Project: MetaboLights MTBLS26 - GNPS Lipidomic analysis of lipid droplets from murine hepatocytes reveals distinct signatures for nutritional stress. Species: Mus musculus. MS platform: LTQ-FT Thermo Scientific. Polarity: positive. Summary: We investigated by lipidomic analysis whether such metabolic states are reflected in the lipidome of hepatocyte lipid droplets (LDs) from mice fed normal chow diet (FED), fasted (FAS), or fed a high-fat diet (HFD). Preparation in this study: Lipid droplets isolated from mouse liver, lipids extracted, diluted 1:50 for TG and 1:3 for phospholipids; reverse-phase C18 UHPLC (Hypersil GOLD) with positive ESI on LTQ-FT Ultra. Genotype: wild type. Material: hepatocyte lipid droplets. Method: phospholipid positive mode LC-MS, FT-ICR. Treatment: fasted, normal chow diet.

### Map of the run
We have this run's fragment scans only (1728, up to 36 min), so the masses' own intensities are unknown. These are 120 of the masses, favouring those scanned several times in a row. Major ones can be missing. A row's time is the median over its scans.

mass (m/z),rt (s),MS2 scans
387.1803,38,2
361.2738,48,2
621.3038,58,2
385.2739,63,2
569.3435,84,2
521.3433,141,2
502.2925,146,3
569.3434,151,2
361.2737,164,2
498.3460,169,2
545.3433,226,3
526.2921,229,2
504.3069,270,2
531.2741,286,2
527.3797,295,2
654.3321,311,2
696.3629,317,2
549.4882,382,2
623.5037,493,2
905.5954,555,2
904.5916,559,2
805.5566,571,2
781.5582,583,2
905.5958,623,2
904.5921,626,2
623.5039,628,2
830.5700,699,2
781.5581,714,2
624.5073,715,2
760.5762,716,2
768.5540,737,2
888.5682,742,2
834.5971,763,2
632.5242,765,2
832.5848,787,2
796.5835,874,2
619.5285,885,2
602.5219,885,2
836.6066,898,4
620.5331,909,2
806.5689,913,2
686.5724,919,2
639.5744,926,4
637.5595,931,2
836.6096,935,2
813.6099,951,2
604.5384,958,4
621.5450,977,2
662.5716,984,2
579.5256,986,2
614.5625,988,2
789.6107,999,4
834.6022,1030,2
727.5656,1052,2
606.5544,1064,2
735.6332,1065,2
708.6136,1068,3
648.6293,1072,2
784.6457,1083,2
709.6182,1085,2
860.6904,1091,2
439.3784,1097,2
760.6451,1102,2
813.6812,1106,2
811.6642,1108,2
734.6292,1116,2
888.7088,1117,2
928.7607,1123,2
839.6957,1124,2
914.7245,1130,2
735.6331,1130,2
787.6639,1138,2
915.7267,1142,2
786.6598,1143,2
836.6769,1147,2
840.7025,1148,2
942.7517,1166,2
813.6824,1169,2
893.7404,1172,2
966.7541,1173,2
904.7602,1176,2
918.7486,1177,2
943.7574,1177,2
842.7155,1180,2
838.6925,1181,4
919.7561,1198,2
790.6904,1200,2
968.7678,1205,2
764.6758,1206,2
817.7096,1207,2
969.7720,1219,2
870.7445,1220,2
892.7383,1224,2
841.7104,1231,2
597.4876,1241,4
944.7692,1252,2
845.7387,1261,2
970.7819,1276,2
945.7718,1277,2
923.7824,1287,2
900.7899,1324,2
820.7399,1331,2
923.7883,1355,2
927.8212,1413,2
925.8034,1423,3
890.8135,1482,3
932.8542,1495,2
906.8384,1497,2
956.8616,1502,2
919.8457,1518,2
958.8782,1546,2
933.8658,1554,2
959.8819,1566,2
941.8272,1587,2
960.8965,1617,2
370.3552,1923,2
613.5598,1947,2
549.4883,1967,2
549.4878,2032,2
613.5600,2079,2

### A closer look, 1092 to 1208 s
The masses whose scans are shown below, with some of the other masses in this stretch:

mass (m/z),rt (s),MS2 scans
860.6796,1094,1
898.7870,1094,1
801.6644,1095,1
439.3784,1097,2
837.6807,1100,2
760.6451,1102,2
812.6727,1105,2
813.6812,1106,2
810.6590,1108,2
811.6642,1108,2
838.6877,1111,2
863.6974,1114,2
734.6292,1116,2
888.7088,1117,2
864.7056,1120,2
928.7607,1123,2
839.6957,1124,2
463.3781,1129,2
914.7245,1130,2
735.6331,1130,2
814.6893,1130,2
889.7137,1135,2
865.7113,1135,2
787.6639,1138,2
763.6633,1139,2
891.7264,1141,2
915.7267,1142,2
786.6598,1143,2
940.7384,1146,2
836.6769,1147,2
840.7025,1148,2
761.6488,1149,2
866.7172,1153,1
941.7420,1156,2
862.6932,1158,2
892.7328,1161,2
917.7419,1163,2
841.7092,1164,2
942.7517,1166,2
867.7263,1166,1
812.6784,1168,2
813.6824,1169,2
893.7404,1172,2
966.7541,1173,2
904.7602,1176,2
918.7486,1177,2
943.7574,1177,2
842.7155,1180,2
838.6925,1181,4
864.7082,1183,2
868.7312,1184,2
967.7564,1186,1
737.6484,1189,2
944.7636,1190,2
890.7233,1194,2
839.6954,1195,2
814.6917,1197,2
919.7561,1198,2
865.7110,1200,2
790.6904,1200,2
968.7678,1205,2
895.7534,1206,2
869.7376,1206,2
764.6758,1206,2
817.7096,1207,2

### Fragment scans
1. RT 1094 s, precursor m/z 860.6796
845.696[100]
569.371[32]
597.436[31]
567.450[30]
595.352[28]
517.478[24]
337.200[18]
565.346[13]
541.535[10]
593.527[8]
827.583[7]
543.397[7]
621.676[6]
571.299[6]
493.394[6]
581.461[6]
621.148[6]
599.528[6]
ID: Best ion formula, uncertain: C55H90NO6+.
Peak formulas, by exact mass:
  337.200 C19H29O5+
  541.535 C38H69O+
  581.461 C38H61O4+
  593.527 C41H69O2+
  599.528 C36H71O6+

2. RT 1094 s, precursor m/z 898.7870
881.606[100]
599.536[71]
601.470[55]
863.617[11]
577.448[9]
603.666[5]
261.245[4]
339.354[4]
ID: Best ion formula, uncertain: C57H104NO6+.
Peak formulas, by exact mass:
  577.448 C35H61O6+
  599.536 C40H71O3+

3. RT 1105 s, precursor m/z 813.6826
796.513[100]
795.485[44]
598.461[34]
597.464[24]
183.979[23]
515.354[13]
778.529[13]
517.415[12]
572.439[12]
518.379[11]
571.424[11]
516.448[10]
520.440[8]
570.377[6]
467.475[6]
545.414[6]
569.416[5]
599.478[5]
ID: Best ion formula, uncertain: C51H90NO6+. What was isolated is the M+1 isotope of that ion.

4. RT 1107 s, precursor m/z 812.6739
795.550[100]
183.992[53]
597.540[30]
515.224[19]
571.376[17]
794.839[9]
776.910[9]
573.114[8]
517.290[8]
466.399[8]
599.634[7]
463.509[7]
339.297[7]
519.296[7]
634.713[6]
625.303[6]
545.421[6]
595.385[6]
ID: Best ion formula, uncertain: C51H90NO6+. A better scan would help confirm this. Some main peaks are unassigned, so the spectrum may be mixed.

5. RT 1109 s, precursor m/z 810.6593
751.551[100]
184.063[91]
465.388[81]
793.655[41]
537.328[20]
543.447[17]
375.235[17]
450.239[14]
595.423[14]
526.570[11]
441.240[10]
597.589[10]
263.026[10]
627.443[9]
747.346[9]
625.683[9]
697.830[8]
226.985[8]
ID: Best ion formula, uncertain: C51H88NO6+. Some main peaks are unassigned, so the spectrum may be mixed.

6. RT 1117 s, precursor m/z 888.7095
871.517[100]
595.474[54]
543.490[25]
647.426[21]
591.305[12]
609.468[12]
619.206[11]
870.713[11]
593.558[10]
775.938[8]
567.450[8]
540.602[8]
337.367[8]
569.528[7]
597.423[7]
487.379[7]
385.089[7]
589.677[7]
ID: Best ion formula, uncertain: C57H94NO6+. Some main peaks are unassigned, so the spectrum may be mixed.

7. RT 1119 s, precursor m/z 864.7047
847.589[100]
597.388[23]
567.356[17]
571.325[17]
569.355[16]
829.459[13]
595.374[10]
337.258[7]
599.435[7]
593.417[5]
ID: Best ion formula, uncertain: C55H94NO6+. A better scan would help confirm this. Some main peaks are unassigned, so the spectrum may be mixed.

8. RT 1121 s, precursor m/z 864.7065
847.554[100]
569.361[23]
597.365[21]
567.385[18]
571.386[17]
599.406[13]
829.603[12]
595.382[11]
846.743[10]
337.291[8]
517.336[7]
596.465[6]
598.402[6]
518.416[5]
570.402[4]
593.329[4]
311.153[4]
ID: Best ion formula, uncertain: C55H94NO6+. A better scan would help confirm this. Some main peaks are unassigned, so the spectrum may be mixed.

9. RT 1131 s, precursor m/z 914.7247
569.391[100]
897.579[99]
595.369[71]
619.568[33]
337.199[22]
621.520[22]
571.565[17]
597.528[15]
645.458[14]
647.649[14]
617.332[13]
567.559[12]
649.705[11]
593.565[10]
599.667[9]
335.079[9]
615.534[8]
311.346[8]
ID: Best ion formula, uncertain: C59H96NO6+. A better scan would help confirm this.
Peak formulas, by exact mass:
  337.199 C19H29O5+
  571.565 C36H75O4+
  593.565 C42H73O+
  597.528 C40H69O3+
  615.534 C40H71O4+
  619.568 C40H75O4+
  621.520 C42H69O3+
  647.649 C47H83+

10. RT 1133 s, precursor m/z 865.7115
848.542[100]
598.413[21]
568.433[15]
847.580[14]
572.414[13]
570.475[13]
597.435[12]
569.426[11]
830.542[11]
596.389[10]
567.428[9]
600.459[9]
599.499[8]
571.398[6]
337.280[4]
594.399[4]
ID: Best ion formula, uncertain: C55H94NO6+. What was isolated is the M+1 isotope of that ion.

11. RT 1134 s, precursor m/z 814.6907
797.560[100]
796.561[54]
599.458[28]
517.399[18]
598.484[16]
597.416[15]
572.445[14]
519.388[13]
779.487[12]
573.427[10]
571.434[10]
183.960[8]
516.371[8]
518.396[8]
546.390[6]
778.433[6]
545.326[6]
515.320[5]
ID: Best ion formula, uncertain: C51H92NO6+. A better scan would help confirm this. Some main peaks are unassigned, so the spectrum may be mixed.

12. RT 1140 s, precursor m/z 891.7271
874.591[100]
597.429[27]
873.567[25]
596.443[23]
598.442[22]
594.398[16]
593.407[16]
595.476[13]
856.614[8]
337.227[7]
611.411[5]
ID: Best ion formula, uncertain: C57H96NO6+. What was isolated is the M+1 isotope of that ion.

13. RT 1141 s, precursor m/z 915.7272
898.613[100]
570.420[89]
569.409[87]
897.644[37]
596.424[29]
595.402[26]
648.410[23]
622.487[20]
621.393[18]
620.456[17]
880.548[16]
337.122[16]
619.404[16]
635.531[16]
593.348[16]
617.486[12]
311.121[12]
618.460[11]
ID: Best ion formula, uncertain: C59H96NO6+. What was isolated is the M+1 isotope of that ion.

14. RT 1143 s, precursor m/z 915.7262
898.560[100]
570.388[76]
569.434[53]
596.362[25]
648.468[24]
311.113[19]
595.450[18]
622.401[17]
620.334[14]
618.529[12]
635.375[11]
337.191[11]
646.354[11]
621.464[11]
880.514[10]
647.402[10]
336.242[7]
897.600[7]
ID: Best ion formula, uncertain: C59H96NO6+. What was isolated is the M+1 isotope of that ion.

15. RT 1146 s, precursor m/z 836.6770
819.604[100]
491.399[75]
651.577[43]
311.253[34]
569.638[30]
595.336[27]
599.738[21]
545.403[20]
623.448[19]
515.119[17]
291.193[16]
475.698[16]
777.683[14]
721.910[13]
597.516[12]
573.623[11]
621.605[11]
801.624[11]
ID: Best ion formula, uncertain: C53H90NO6+. A better scan would help confirm this. Some main peaks are unassigned, so the spectrum may be mixed.

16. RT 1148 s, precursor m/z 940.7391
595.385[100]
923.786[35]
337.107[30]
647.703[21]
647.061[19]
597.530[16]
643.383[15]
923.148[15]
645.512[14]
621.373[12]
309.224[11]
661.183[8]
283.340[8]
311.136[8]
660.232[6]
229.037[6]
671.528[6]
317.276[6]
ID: Best ion formula, uncertain: C61H98NO6+.
Peak formulas, by exact mass:
  309.224 C22H29O+
  337.107 C20H17O5+
  645.512 C40H69O6+
  671.528 C42H71O6+

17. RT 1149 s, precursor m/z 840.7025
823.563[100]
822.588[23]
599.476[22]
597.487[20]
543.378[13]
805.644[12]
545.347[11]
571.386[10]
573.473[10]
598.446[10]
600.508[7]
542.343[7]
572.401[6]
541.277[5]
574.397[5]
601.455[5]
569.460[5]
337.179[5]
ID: Best ion formula, uncertain: C53H94NO6+. Some main peaks are unassigned, so the spectrum may be mixed.

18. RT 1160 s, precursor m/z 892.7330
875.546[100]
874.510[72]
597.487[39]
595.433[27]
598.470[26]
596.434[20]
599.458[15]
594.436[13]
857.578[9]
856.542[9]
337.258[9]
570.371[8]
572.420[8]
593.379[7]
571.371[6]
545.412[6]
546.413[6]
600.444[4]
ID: Best ion formula, uncertain: C57H98NO6+. Some main peaks are unassigned, so the spectrum may be mixed.

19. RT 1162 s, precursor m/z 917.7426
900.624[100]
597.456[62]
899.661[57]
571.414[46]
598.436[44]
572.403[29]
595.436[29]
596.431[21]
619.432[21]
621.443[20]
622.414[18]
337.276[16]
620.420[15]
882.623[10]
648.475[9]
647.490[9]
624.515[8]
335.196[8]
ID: Best ion formula, uncertain: C59H98NO6+. What was isolated is the M+1 isotope of that ion.

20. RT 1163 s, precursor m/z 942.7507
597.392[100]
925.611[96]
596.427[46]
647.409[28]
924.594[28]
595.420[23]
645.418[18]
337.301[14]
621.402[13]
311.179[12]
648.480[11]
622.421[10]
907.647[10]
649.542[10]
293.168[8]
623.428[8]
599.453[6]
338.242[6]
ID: Best ion formula, uncertain: C61H98NO6+. What was isolated is the M+2 isotope of that ion.

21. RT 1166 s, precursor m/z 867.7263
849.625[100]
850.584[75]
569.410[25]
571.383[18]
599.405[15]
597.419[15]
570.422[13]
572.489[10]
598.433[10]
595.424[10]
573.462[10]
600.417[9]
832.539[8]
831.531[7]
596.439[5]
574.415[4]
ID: Best ion formula, uncertain: C55H96NO6+. What was isolated is the M+1 isotope of that ion.

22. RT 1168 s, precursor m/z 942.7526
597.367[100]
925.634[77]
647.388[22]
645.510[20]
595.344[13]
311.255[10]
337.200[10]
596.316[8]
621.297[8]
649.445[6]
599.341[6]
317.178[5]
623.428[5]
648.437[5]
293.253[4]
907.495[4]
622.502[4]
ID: Best ion formula, uncertain: C61H100NO6+. Some main peaks are unassigned, so the spectrum may be mixed.

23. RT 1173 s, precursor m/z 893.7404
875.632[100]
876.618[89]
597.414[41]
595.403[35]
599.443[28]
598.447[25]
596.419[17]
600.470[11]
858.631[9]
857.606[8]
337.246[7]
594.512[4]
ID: Best ion formula, uncertain: C57H98NO6+. What was isolated is the M+1 isotope of that ion.

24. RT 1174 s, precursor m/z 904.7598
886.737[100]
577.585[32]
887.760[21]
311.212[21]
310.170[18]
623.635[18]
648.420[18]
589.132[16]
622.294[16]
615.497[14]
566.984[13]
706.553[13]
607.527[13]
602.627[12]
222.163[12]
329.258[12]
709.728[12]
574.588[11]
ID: Best ion formula, uncertain: C55H102NO8+.
Peak formulas, by exact mass:
  574.588 C39H76NO+
  602.627 C41H80NO+
  607.527 C38H71O5+
  615.497 C39H67O5+
  623.635 C41H83O3+
  709.728 C50H93O+

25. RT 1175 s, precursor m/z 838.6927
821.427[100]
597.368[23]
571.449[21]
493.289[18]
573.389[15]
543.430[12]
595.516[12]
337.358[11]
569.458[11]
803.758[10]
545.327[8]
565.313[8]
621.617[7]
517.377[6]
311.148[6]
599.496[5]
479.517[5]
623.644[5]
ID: Best ion formula, uncertain: C53H92NO6+. A better scan would help confirm this. Some main peaks are unassigned, so the spectrum may be mixed.

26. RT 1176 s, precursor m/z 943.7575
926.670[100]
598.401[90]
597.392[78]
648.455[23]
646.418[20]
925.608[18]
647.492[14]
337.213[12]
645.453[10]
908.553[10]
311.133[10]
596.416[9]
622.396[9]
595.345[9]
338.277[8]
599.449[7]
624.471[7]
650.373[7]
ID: Best ion formula, uncertain: C61H100NO6+. What was isolated is the M+1 isotope of that ion.

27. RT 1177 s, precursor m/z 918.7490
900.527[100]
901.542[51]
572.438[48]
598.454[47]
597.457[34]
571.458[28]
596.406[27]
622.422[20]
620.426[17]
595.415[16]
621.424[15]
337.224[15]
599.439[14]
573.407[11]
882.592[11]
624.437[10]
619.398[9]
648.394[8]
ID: Best ion formula, uncertain: C59H100NO6+. A better scan would help confirm this.
Peak formulas, by exact mass:
  597.457 C38H61O5+
  620.426 C39H58NO5+

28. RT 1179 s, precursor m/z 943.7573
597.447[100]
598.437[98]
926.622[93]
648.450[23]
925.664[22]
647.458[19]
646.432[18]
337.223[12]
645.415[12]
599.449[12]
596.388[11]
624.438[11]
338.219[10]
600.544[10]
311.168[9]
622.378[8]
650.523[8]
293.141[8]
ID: Best ion formula, uncertain: C61H100NO6+.

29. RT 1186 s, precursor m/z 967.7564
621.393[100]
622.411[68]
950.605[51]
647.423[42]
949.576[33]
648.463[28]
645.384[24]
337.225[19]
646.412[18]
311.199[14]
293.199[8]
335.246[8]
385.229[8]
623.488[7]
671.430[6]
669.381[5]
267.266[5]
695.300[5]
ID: Best ion formula, uncertain: C63H100NO6+. What was isolated is the M+1 isotope of that ion.

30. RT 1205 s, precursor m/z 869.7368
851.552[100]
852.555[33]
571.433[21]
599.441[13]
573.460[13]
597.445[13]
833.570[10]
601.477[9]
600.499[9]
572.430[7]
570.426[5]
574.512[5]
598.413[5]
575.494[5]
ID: Best ion formula, uncertain: C55H98NO6+. What was isolated is the M+1 isotope of that ion.

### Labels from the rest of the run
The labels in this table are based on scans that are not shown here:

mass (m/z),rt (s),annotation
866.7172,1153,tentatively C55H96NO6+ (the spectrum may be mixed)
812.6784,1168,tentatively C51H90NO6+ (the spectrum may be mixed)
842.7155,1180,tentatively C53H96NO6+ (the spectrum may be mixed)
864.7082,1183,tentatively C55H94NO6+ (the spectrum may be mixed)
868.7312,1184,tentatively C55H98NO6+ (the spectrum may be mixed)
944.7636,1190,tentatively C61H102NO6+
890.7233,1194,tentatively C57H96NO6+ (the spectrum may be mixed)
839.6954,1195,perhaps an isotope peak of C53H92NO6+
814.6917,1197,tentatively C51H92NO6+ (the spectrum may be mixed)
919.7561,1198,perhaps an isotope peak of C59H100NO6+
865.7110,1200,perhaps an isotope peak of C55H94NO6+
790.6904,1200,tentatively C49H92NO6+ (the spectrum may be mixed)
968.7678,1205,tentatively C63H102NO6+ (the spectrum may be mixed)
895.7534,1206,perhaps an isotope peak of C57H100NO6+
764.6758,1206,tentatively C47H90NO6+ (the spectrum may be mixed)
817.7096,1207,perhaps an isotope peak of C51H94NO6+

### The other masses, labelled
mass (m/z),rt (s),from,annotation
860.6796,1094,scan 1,tentatively C55H90NO6+
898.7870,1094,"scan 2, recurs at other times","tentatively C57H104NO6+ (perhaps background, or a peak's tail)"
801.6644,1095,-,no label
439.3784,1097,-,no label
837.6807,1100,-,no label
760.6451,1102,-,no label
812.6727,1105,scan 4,tentatively C51H90NO6+ (the spectrum may be mixed)
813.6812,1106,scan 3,perhaps an isotope peak of C51H90NO6+
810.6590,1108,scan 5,tentatively C51H88NO6+ (the spectrum may be mixed)
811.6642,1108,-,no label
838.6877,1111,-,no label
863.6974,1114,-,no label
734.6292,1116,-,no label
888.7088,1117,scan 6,tentatively C57H94NO6+ (the spectrum may be mixed)
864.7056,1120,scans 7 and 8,tentatively C55H94NO6+ (the spectrum may be mixed)
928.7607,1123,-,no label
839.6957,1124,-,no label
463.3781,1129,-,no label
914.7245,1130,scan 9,tentatively C59H96NO6+
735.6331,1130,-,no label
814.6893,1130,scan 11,tentatively C51H92NO6+ (the spectrum may be mixed)
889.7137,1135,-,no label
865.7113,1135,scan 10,perhaps an isotope peak of C55H94NO6+
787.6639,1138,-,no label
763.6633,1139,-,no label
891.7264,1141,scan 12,perhaps an isotope peak of C57H96NO6+
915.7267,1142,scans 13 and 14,perhaps an isotope peak of C59H96NO6+
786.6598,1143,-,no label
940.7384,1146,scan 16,tentatively C61H98NO6+
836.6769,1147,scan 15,tentatively C53H90NO6+ (the spectrum may be mixed)
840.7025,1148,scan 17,tentatively C53H94NO6+ (the spectrum may be mixed)
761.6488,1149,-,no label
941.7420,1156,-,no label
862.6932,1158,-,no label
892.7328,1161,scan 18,tentatively C57H98NO6+ (the spectrum may be mixed)
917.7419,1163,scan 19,perhaps an isotope peak of C59H98NO6+
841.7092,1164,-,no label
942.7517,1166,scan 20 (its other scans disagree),perhaps an isotope peak of C61H98NO6+
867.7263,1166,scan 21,perhaps an isotope peak of C55H96NO6+
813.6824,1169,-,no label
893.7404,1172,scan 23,perhaps an isotope peak of C57H98NO6+
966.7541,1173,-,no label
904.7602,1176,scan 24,tentatively C55H102NO8+
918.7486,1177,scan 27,tentatively C59H100NO6+
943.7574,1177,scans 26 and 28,perhaps an isotope peak of C61H100NO6+
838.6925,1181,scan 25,tentatively C53H92NO6+ (the spectrum may be mixed)
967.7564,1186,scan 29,perhaps an isotope peak of C63H100NO6+
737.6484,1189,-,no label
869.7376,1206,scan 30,perhaps an isotope peak of C55H98NO6+